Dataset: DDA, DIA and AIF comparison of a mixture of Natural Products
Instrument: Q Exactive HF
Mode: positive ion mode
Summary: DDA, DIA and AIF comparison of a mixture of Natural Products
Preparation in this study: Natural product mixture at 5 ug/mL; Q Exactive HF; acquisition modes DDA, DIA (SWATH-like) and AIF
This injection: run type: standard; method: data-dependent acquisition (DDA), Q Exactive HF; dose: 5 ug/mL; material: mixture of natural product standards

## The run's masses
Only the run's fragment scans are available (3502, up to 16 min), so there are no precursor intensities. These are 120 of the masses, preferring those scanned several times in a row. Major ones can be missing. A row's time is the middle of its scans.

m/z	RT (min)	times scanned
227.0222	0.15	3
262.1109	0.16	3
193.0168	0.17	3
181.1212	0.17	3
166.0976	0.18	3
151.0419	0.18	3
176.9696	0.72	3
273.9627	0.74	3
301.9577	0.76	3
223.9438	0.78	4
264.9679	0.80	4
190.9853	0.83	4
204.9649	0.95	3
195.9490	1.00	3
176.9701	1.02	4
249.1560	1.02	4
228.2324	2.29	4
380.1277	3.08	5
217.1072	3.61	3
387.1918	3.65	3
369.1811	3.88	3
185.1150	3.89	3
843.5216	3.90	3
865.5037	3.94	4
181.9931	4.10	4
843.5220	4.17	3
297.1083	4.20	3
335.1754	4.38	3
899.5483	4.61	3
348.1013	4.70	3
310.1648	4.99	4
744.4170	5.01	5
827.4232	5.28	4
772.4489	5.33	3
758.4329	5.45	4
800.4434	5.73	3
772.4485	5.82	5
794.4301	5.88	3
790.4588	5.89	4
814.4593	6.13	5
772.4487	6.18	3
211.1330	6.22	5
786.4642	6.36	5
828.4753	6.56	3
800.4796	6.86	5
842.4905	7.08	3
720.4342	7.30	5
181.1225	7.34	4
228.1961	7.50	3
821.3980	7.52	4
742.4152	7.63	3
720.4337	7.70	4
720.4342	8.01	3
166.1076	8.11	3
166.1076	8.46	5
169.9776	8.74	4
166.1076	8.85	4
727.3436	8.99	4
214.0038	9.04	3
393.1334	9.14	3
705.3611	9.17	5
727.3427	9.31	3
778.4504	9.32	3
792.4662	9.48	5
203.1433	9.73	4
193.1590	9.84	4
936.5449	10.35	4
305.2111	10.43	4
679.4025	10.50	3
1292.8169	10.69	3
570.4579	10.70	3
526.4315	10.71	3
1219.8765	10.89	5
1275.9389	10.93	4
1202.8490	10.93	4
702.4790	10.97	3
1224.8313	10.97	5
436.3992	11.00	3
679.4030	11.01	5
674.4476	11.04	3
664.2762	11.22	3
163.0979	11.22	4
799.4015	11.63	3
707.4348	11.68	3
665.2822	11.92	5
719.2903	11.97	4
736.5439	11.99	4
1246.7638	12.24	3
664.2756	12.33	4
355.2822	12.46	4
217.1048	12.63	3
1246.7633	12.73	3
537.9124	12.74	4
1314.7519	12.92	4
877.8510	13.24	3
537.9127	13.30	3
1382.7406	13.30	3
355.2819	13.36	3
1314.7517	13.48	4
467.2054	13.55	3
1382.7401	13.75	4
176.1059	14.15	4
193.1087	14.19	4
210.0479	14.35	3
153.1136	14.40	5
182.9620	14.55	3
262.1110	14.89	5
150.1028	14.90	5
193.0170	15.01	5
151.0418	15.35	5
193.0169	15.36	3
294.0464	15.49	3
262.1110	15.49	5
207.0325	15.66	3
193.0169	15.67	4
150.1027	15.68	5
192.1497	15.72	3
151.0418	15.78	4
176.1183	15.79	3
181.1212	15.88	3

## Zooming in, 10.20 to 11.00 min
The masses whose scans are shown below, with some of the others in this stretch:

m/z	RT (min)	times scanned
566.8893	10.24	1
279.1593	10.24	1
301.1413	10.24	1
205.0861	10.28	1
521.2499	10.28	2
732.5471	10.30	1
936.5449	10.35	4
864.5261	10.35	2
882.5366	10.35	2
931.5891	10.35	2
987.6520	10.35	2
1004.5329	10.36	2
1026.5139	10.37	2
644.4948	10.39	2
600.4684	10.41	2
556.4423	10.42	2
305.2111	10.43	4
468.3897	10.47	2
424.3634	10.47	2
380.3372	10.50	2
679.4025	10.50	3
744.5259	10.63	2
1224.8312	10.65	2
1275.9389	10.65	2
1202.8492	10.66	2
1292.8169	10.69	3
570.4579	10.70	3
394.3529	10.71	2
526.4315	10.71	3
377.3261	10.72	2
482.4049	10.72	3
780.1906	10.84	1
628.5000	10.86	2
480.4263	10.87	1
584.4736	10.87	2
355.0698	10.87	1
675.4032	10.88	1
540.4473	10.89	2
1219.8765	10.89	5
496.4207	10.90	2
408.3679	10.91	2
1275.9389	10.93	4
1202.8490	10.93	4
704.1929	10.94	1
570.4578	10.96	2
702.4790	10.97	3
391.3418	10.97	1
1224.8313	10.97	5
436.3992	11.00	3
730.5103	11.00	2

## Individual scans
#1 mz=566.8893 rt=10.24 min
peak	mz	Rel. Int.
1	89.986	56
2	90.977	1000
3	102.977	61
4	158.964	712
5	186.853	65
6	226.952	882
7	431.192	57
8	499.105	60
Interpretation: Likely salt cluster ion.

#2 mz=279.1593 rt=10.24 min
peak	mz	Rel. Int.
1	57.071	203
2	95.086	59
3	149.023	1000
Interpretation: Likely Dibutyl phthalate, CCCCOC(=O)c1ccccc1C(=O)OCCCC or a close isomer (C16H22O4, [M+H]+). Class: Benzene and substituted derivatives.
Peaks: 149.023 C8H5O3+ | 95.086 C7H11+ | 57.071 C4H9+

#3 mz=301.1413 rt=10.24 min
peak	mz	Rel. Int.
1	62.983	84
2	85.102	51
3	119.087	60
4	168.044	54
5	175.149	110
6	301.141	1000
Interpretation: Appears at about the same time as scan 2, and together they fit one molecule, C16H22O4, as [M+H]+ there and [M+Na]+ here. So this ion is probably C16H22NaO4+.
Peaks: 301.141 C16H22NaO4+ precursor | 175.149 C13H19+ | 119.087 C9H11+ | 85.102 C6H13+

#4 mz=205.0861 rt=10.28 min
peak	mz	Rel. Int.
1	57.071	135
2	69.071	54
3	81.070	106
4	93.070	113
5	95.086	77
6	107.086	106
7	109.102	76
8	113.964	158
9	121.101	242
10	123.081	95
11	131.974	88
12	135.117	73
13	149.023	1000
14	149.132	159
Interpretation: Tentatively Monobutyl phthalate, CCCCOC(=O)c1ccccc1C(=O)O (C12H14O4, [M+H-H2O]+).
Peaks: 149.023 C8H5O3+ (loss of C4H8) | 123.081 C8H11O+ (loss of C4H2O2) | 121.101 C9H13+ (loss of C3O3) | 107.086 C8H11+ (loss of C4H2O3) | 93.070 C7H9+ | 81.070 C6H9+ | 69.071 C5H9+ | 57.071 C4H9+
Structure candidates for C12H14O4 [M+H-H2O]+, most likely first: 0.56 Monobutyl phthalate, CCCCOC(=O)c1ccccc1C(=O)O | 0.44 something else

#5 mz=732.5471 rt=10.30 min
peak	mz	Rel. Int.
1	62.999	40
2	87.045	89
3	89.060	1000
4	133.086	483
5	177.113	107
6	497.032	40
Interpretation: Tentatively CCCCCCCCCCCCOCCOCCOCCOCCOCCOCCOCCOCCOCCOCCOCCOCCO or a related isomer (C36H74O13, [M+NH4]+).
Peaks: 177.113 C8H17O4+ | 133.086 C6H13O3+ | 89.060 C4H9O2+ | 87.045 C4H7O2+

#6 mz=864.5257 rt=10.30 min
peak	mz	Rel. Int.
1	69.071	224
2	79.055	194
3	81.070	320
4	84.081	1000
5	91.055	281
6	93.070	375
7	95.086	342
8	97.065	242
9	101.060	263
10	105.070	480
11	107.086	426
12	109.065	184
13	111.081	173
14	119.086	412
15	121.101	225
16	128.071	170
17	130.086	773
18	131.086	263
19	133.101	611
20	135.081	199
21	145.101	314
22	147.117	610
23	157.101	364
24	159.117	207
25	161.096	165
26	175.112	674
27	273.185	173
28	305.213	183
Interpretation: Ion formula probably C50H74NO11+.
Peaks: 305.213 C19H29O3+ | 273.185 C18H25O2+ | 175.112 C12H15O+ | 161.096 C11H13O+ | 159.117 C12H15+ | 157.101 C12H13+ | 147.117 C11H15+ | 145.101 C11H13+ | 135.081 C9H11O+ | 133.101 C10H13+ | 131.086 C10H11+ | 130.086 C6H12NO2+ | 128.071 C6H10NO2+ | 121.101 C9H13+ | 119.086 C9H11+ | 111.081 C7H11O+ | 109.065 C7H9O+ | 107.086 C8H11+ | 105.070 C8H9+ | 101.060 C5H9O2+ | 97.065 C6H9O+ | 95.086 C7H11+ | 93.070 C7H9+ | 91.055 C7H7+ | 84.081 C5H10N+ | 81.070 C6H9+ | 79.055 C6H7+ | 69.071 C5H9+
Structure candidates for C50H77NO13 [M+H-2H2O]+, most likely first: 0.17 COC1CC(CC(C)C2CC(=O)C(C)C=C(C)C(O)C(OC)C(=O)C(C)CC(C)C=CC=CC=C(C)C(O)CC3CCC(C)C(O)(O3)C(=O)C(=O)N3CCCCC3C(=O)O2)CCC1O | 0.03 41-O-demethylrapamycin, COC1CC2CCC(C)C(O)(O2)C(=O)C(=O)N2CCCCC2C(=O)OC(C(C)CC2CCC(O)C(O)C2)CC(=O)C(C)C=C(C)C(O)C(OC)C(=O)C(C)CC(C)C=CC=CC=C1C | 0.80 something else

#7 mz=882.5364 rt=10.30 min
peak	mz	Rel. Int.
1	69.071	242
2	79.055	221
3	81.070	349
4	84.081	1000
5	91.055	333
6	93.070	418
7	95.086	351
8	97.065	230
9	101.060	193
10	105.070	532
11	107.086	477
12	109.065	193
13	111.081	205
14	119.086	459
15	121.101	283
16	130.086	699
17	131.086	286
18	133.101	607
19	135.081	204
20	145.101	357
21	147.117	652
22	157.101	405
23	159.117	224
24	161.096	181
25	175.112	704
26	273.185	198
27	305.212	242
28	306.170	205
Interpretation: Ion formula probably C50H76NO12+.
Peaks: 306.170 C17H24NO4+ | 305.212 C19H29O3+ | 273.185 C18H25O2+ | 175.112 C12H15O+ | 161.096 C11H13O+ | 159.117 C12H15+ | 157.101 C12H13+ | 147.117 C11H15+ | 145.101 C11H13+ | 135.081 C9H11O+ | 133.101 C10H13+ | 131.086 C10H11+ | 130.086 C6H12NO2+ | 121.101 C9H13+ | 119.086 C9H11+ | 111.081 C7H11O+ | 109.065 C7H9O+ | 107.086 C8H11+ | 105.070 C8H9+ | 101.060 C5H9O2+ | 97.065 C6H9O+ | 95.086 C7H11+ | 93.070 C7H9+ | 91.055 C7H7+ | 84.081 C5H10N+ | 81.070 C6H9+ | 79.055 C6H7+ | 69.071 C5H9+
Structure candidates, most likely first: 0.18 COC1CC(CC(C)C2CC(=O)C(C)=CC(C)C(O)C(OC)C(=O)C(C)CC(C)C=CC=CC=C(C)C(O)CC3CCC(C)C(O)(O3)C(=O)C(=O)N3CCCCC3C(=O)O2)CCC1O as [M+H-H2O]+ | 0.05 COC1CC(CC(C)C2CC(=O)C(C)C=C(C)C(O)C(OC)C(=O)C(C)CC(C)C=CC=CC=C(C)C=CC3CCC(C)C(O)(O3)C(=O)C(=O)N3CCCCC3C(=O)O2)CCC1O as [M+H]+ | 0.03 41-O-demethylrapamycin, COC1CC2CCC(C)C(O)(O2)C(=O)C(=O)N2CCCCC2C(=O)OC(C(C)CC2CCC(O)C(O)C2)CC(=O)C(C)C=C(C)C(O)C(OC)C(=O)C(C)CC(C)C=CC=CC=C1C as [M+H-H2O]+ | 0.74 something else

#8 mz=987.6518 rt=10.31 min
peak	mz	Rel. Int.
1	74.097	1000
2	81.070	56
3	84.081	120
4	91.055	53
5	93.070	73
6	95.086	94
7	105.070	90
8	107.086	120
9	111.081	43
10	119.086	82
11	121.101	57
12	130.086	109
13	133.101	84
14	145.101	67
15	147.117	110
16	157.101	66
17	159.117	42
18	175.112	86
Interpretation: Tentatively CCOC1CCC(CC(C)C2CC(=O)C(C)C=C(C)C(OCC)C(OC)C(=O)C(C)CC(C)C=CC=CC=C(C)C(OC)CC3CCC(C)C(O)(O3)C(=O)C(=O)N3CCCCC3C(=O)O2)CC1OC or a related isomer (C55H87NO13, [M+NH4]+).
Peaks: 175.112 C12H15O+ | 159.117 C12H15+ | 157.101 C12H13+ | 147.117 C11H15+ | 145.101 C11H13+ | 133.101 C10H13+ | 130.086 C6H12NO2+ | 121.101 C9H13+ | 119.086 C9H11+ | 111.081 C7H11O+ | 107.086 C8H11+ | 105.070 C8H9+ | 95.086 C7H11+ | 93.070 C7H9+ | 91.055 C7H7+ | 84.081 C5H10N+ | 81.070 C6H9+ | 74.097 C4H12N+
Structure candidates for C55H87NO13 [M+NH4]+, most likely first: 0.06 CCCCOC1CCC(CC(C)C2CC(=O)C(C)C=C(C)C(O)C(OC)C(=O)C(C)CC(C)C=CC=CC=C(C)C(OC)CC3CCC(C)C(O)(O3)C(=O)C(=O)N3CCCCC3C(=O)O2)CC1OC | 0.06 CCOC1CCC(CC(C)C2CC(=O)C(C)C=C(C)C(OCC)C(OC)C(=O)C(C)CC(C)C=CC=CC=C(C)C(OC)CC3CCC(C)C(O)(O3)C(=O)C(=O)N3CCCCC3C(=O)O2)CC1OC | 0.05 C=C1C(C)CC(C)C=CC=CC=C(C)C(OC)CC2CCC(C)C(O)(O2)C(=O)C(=O)N2CCCCC2C(=O)OC(C(C)CC2CCC(OCCOC)C(OC)C2)CC(=O)C(C)C=C(C)C(O)C1OC | 0.04 CCCOC1CCC(CC(C)C2CC(=O)C(C)C=C(C)C(OC)C(OC)C(=O)C(C)CC(C)C=CC=CC=C(C)C(OC)CC3CCC(C)C(O)(O3)C(=O)C(=O)N3CCCCC3C(=O)O2)CC1OC | 0.79 something else

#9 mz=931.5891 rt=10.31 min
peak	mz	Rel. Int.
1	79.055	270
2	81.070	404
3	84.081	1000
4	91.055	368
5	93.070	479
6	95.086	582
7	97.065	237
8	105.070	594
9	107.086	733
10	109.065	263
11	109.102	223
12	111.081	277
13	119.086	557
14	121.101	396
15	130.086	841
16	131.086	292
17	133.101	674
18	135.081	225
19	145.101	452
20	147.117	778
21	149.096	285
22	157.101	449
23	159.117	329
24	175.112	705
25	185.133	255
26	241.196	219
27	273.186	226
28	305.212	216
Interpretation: [M+NH4]+ of C51H79NO13, probably Rapamycin, COC1CC2CCC(C)C(O)(O2)C(=O)C(=O)N2CCCCC2C(=O)OC(C(C)CC2CCC(O)C(OC)C2)CC(=O)C(C)C=C(C)C(O)C(OC)C(=O)C(C)CC(C)C=CC=CC=C1C. Class: Peptidomimetics.
Peaks: 305.212 C19H29O3+ | 273.186 C18H25O2+ | 241.196 C18H25+ | 185.133 C14H17+ | 175.112 C12H15O+ | 159.117 C12H15+ | 157.101 C12H13+ | 149.096 C10H13O+ | 147.117 C11H15+ | 145.101 C11H13+ | 135.081 C9H11O+ | 133.101 C10H13+ | 131.086 C10H11+ | 130.086 C6H12NO2+ | 121.101 C9H13+ | 119.086 C9H11+ | 111.081 C7H11O+ | 109.102 C8H13+ | 109.065 C7H9O+ | 107.086 C8H11+ | 105.070 C8H9+ | 97.065 C6H9O+ | 95.086 C7H11+ | 93.070 C7H9+ | 91.055 C7H7+ | 84.081 C5H10N+ tetrahydropyridinium (piperidine type) | 81.070 C6H9+ | 79.055 C6H7+
Structure candidates for C51H79NO13 [M+NH4]+, most likely first: 0.78 Rapamycin, COC1CC2CCC(C)C(O)(O2)C(=O)C(=O)N2CCCCC2C(=O)OC(C(C)CC2CCC(O)C(OC)C2)CC(=O)C(C)C=C(C)C(O)C(OC)C(=O)C(C)CC(C)C=CC=CC=C1C | 0.04 Seco Rapamycin, COC(CC1CCC(C)C(O)(C(=O)C(=O)N2CCCCC2C(=O)O)O1)C(C)=CC=CC=CC(C)CC(C)C(=O)C(OC)C(O)C(C)=CC(C)C(=O)C=CC(C)CC1CCC(O)C(OC)C1 | 0.18 something else

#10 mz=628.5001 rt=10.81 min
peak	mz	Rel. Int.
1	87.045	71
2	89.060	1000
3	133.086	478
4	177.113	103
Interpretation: Tentatively CCCCCCCCCCCCCCOCCOCCOCCOCCOCCOCCOCCOCCOCCO or a related isomer (C32H66O10, [M+NH4]+). Class: Organooxygen compounds.
Peaks: 177.113 C8H17O4+ | 133.086 C6H13O3+ | 89.060 C4H9O2+ | 87.045 C4H7O2+

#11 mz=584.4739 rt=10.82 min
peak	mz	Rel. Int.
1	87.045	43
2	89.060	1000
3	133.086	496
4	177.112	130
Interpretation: Tentatively CCCCCCCCCCCCCCOCCOCCOCCOCCOCCOCCOCCOCCO or a related isomer (C30H62O9, [M+NH4]+). Class: Organooxygen compounds.
Peaks: 177.112 C8H17O4+ | 133.086 C6H13O3+ | 89.060 C4H9O2+ | 87.045 C4H7O2+

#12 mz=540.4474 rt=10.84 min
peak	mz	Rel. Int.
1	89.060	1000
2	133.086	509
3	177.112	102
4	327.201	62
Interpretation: Tentatively CCCCCCCCCCCCCCOCCOCCOCCOCCOCCOCCOCCO or a related isomer (C28H58O8, [M+NH4]+). Class: Organooxygen compounds.
Peaks: 327.201 C14H31O8+

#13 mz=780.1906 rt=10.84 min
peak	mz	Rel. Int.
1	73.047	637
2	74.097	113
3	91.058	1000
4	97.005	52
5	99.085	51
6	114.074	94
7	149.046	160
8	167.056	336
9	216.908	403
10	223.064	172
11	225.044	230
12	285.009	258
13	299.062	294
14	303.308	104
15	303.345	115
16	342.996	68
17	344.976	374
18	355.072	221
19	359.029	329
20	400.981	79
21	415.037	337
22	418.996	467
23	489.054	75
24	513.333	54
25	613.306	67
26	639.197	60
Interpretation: Likely siloxane background ion.

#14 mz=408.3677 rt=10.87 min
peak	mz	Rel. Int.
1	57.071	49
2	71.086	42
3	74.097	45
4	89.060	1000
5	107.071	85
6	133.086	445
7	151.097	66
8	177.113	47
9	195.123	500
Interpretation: Tentatively 2-[2-[2-(2-tetradecoxyethoxy)ethoxy]ethoxy]ethanol, CCCCCCCCCCCCCCOCCOCCOCCOCCO or a related isomer (C22H46O5, [M+NH4]+). Class: Organooxygen compounds.
Peaks: 195.123 C8H19O5+ | 151.097 C6H15O4+ | 107.071 C4H11O3+ | 71.086 C5H11+ | 57.071 C4H9+

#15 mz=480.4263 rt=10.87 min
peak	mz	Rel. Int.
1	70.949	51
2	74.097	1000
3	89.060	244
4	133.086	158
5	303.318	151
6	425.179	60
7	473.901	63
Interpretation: Ion formula probably C26H58NO6+. Class: Organooxygen compounds.

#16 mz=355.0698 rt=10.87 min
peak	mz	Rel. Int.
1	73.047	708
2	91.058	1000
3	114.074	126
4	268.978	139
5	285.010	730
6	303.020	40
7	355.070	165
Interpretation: Likely siloxane background ion.

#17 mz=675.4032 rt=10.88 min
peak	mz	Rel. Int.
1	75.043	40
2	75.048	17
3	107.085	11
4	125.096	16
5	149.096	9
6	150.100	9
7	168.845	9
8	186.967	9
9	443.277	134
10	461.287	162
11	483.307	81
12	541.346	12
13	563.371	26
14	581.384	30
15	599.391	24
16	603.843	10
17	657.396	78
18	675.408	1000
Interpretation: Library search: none. No confident formula. Small ions: 149.096 C10H13O+, 125.096 C8H13O+, 107.085 C8H11+.

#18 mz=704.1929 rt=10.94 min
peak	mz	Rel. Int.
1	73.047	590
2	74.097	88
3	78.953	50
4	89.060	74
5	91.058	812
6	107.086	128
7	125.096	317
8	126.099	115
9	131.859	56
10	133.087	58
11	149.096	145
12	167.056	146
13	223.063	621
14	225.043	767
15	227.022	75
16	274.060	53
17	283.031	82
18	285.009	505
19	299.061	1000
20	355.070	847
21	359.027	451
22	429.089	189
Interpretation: Likely siloxane background ion.

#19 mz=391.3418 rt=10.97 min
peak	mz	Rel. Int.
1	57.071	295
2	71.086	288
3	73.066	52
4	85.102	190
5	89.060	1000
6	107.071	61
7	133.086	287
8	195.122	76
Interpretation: Comes out with scan 14, and the two masses fit one molecule, C22H46O5, as [M+NH4]+ there and [M+H]+ here. Tentatively 2-[2-[2-(2-tetradecoxyethoxy)ethoxy]ethoxy]ethanol, CCCCCCCCCCCCCCOCCOCCOCCOCCO or a related isomer (C22H46O5, [M+H]+). Class: Organooxygen compounds.
Peaks: 107.071 C4H11O3+ | 85.102 C6H13+ | 73.066 C4H9O+ | 71.086 C5H11+ | 57.071 C4H9+

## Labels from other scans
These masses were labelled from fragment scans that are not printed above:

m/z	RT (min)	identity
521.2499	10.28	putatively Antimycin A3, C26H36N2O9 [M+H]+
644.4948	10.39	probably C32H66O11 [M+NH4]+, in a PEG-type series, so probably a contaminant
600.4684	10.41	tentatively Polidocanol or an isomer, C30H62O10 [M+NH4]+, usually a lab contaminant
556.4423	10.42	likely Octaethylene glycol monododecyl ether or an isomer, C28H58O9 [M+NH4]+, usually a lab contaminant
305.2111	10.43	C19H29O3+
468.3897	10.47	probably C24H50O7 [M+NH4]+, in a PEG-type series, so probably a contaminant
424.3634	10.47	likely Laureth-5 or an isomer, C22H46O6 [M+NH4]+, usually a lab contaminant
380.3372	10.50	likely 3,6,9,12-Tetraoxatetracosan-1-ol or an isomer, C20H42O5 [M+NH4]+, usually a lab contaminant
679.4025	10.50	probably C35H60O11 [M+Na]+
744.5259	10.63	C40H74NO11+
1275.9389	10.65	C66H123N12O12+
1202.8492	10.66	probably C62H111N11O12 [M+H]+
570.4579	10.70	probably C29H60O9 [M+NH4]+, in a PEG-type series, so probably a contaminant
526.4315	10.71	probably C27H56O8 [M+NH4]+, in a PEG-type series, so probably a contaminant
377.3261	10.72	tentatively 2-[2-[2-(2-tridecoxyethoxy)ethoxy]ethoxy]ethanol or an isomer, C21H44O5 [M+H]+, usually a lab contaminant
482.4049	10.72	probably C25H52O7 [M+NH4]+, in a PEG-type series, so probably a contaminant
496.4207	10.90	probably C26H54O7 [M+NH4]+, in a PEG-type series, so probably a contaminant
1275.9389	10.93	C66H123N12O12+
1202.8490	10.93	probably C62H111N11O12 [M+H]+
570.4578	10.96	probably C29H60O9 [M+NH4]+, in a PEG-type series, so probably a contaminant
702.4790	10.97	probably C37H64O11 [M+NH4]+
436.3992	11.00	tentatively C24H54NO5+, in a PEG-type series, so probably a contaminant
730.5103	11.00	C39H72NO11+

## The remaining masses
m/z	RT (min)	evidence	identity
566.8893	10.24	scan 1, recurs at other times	probably a salt cluster ion (perhaps background, or a peak's tail)
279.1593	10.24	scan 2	likely Dibutyl phthalate or an isomer, C16H22O4 [M+H]+, usually a lab contaminant
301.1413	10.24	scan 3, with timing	probably [M+Na]+ of the molecule that gives 279.1593 (likely Dibutyl phthalate or an isomer), usually a lab contaminant
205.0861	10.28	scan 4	tentatively Monobutyl phthalate, C12H14O4 [M+H-H2O]+, usually a lab contaminant
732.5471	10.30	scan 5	tentatively CCCCCCCCCCCCOCCOCCOCCOCCOCCOCCOCCOCCOCCOCCOCCOCCO or an isomer, C36H74O13 [M+NH4]+, usually a lab contaminant
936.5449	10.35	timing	probably [M+Na]+ of the molecule that gives 931.5891 (likely Rapamycin)
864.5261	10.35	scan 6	tentatively C50H74NO11+
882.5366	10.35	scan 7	tentatively C50H76NO12+
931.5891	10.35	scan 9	likely Rapamycin, C51H79NO13 [M+NH4]+
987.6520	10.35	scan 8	tentatively CCOC1CCC(CC(C)C2CC(=O)C(C)C=C(C)C(OCC)C(OC)C(=O)C(C)CC(C)C=CC=CC=C(C)C(OC)CC3CCC(C)C(O)(O3)C(=O)C(=O)N3CCCCC3C(=O)O2)CC1OC or an isomer, C55H87NO13 [M+NH4]+
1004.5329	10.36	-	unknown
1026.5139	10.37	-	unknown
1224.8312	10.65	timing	probably [M+Na]+ of the molecule that gives 1202.8492 (C62H111N11O12)
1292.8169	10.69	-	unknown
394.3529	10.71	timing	probably [M+NH4]+ of the molecule that gives 377.3261 (C21H44O5), usually a lab contaminant
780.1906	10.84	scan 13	probably a siloxane background ion
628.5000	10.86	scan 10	tentatively CCCCCCCCCCCCCCOCCOCCOCCOCCOCCOCCOCCOCCOCCO or an isomer, C32H66O10 [M+NH4]+, usually a lab contaminant
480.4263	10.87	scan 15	tentatively C26H58NO6+, in a PEG-type series, so probably a contaminant
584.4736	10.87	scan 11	tentatively CCCCCCCCCCCCCCOCCOCCOCCOCCOCCOCCOCCOCCO or an isomer, C30H62O9 [M+NH4]+, usually a lab contaminant
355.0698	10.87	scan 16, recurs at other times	probably a siloxane background ion (perhaps background, or a peak's tail)
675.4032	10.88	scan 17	unknown
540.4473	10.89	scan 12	tentatively CCCCCCCCCCCCCCOCCOCCOCCOCCOCCOCCOCCO or an isomer, C28H58O8 [M+NH4]+, usually a lab contaminant
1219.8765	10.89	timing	probably [M+NH4]+ of the molecule that gives 1202.8490 (C62H111N11O12)
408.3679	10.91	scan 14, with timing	probably [M+NH4]+ of the molecule that gives 391.3418 (C22H46O5), usually a lab contaminant
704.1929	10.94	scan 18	probably a siloxane background ion
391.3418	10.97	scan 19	tentatively 2-[2-[2-(2-tetradecoxyethoxy)ethoxy]ethoxy]ethanol or an isomer, C22H46O5 [M+H]+, usually a lab contaminant
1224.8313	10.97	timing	probably [M+Na]+ of the molecule that gives 1202.8490 (C62H111N11O12)

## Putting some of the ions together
- At 10.24 min, 2 masses probably come from one molecule, likely Dibutyl phthalate or an isomer (C16H22O4), usually a lab contaminant: 279.1593 [M+H]+ and 301.1413 [M+Na]+.
- At 10.35 min, 2 masses probably come from one molecule, likely Rapamycin (C51H79NO13): 931.5891 [M+NH4]+ and 936.5449 [M+Na]+.
- At 10.66 min, 2 masses probably come from one molecule, C62H111N11O12: 1202.8492 [M+H]+ and 1224.8312 [M+Na]+.
- At 10.72 min, 2 masses probably come from one molecule, tentatively 2-[2-[2-(2-tridecoxyethoxy)ethoxy]ethoxy]ethanol or an isomer (C21H44O5), usually a lab contaminant: 377.3261 [M+H]+ and 394.3529 [M+NH4]+.
- At 10.93 min, 3 masses probably come from one molecule, C62H111N11O12: 1202.8490 [M+H]+, 1224.8313 [M+Na]+ and 1219.8765 [M+NH4]+.
- At 10.97 min, 2 masses probably come from one molecule, tentatively 2-[2-[2-(2-tetradecoxyethoxy)ethoxy]ethoxy]ethanol or an isomer (C22H46O5), usually a lab contaminant: 391.3418 [M+H]+ and 408.3679 [M+NH4]+.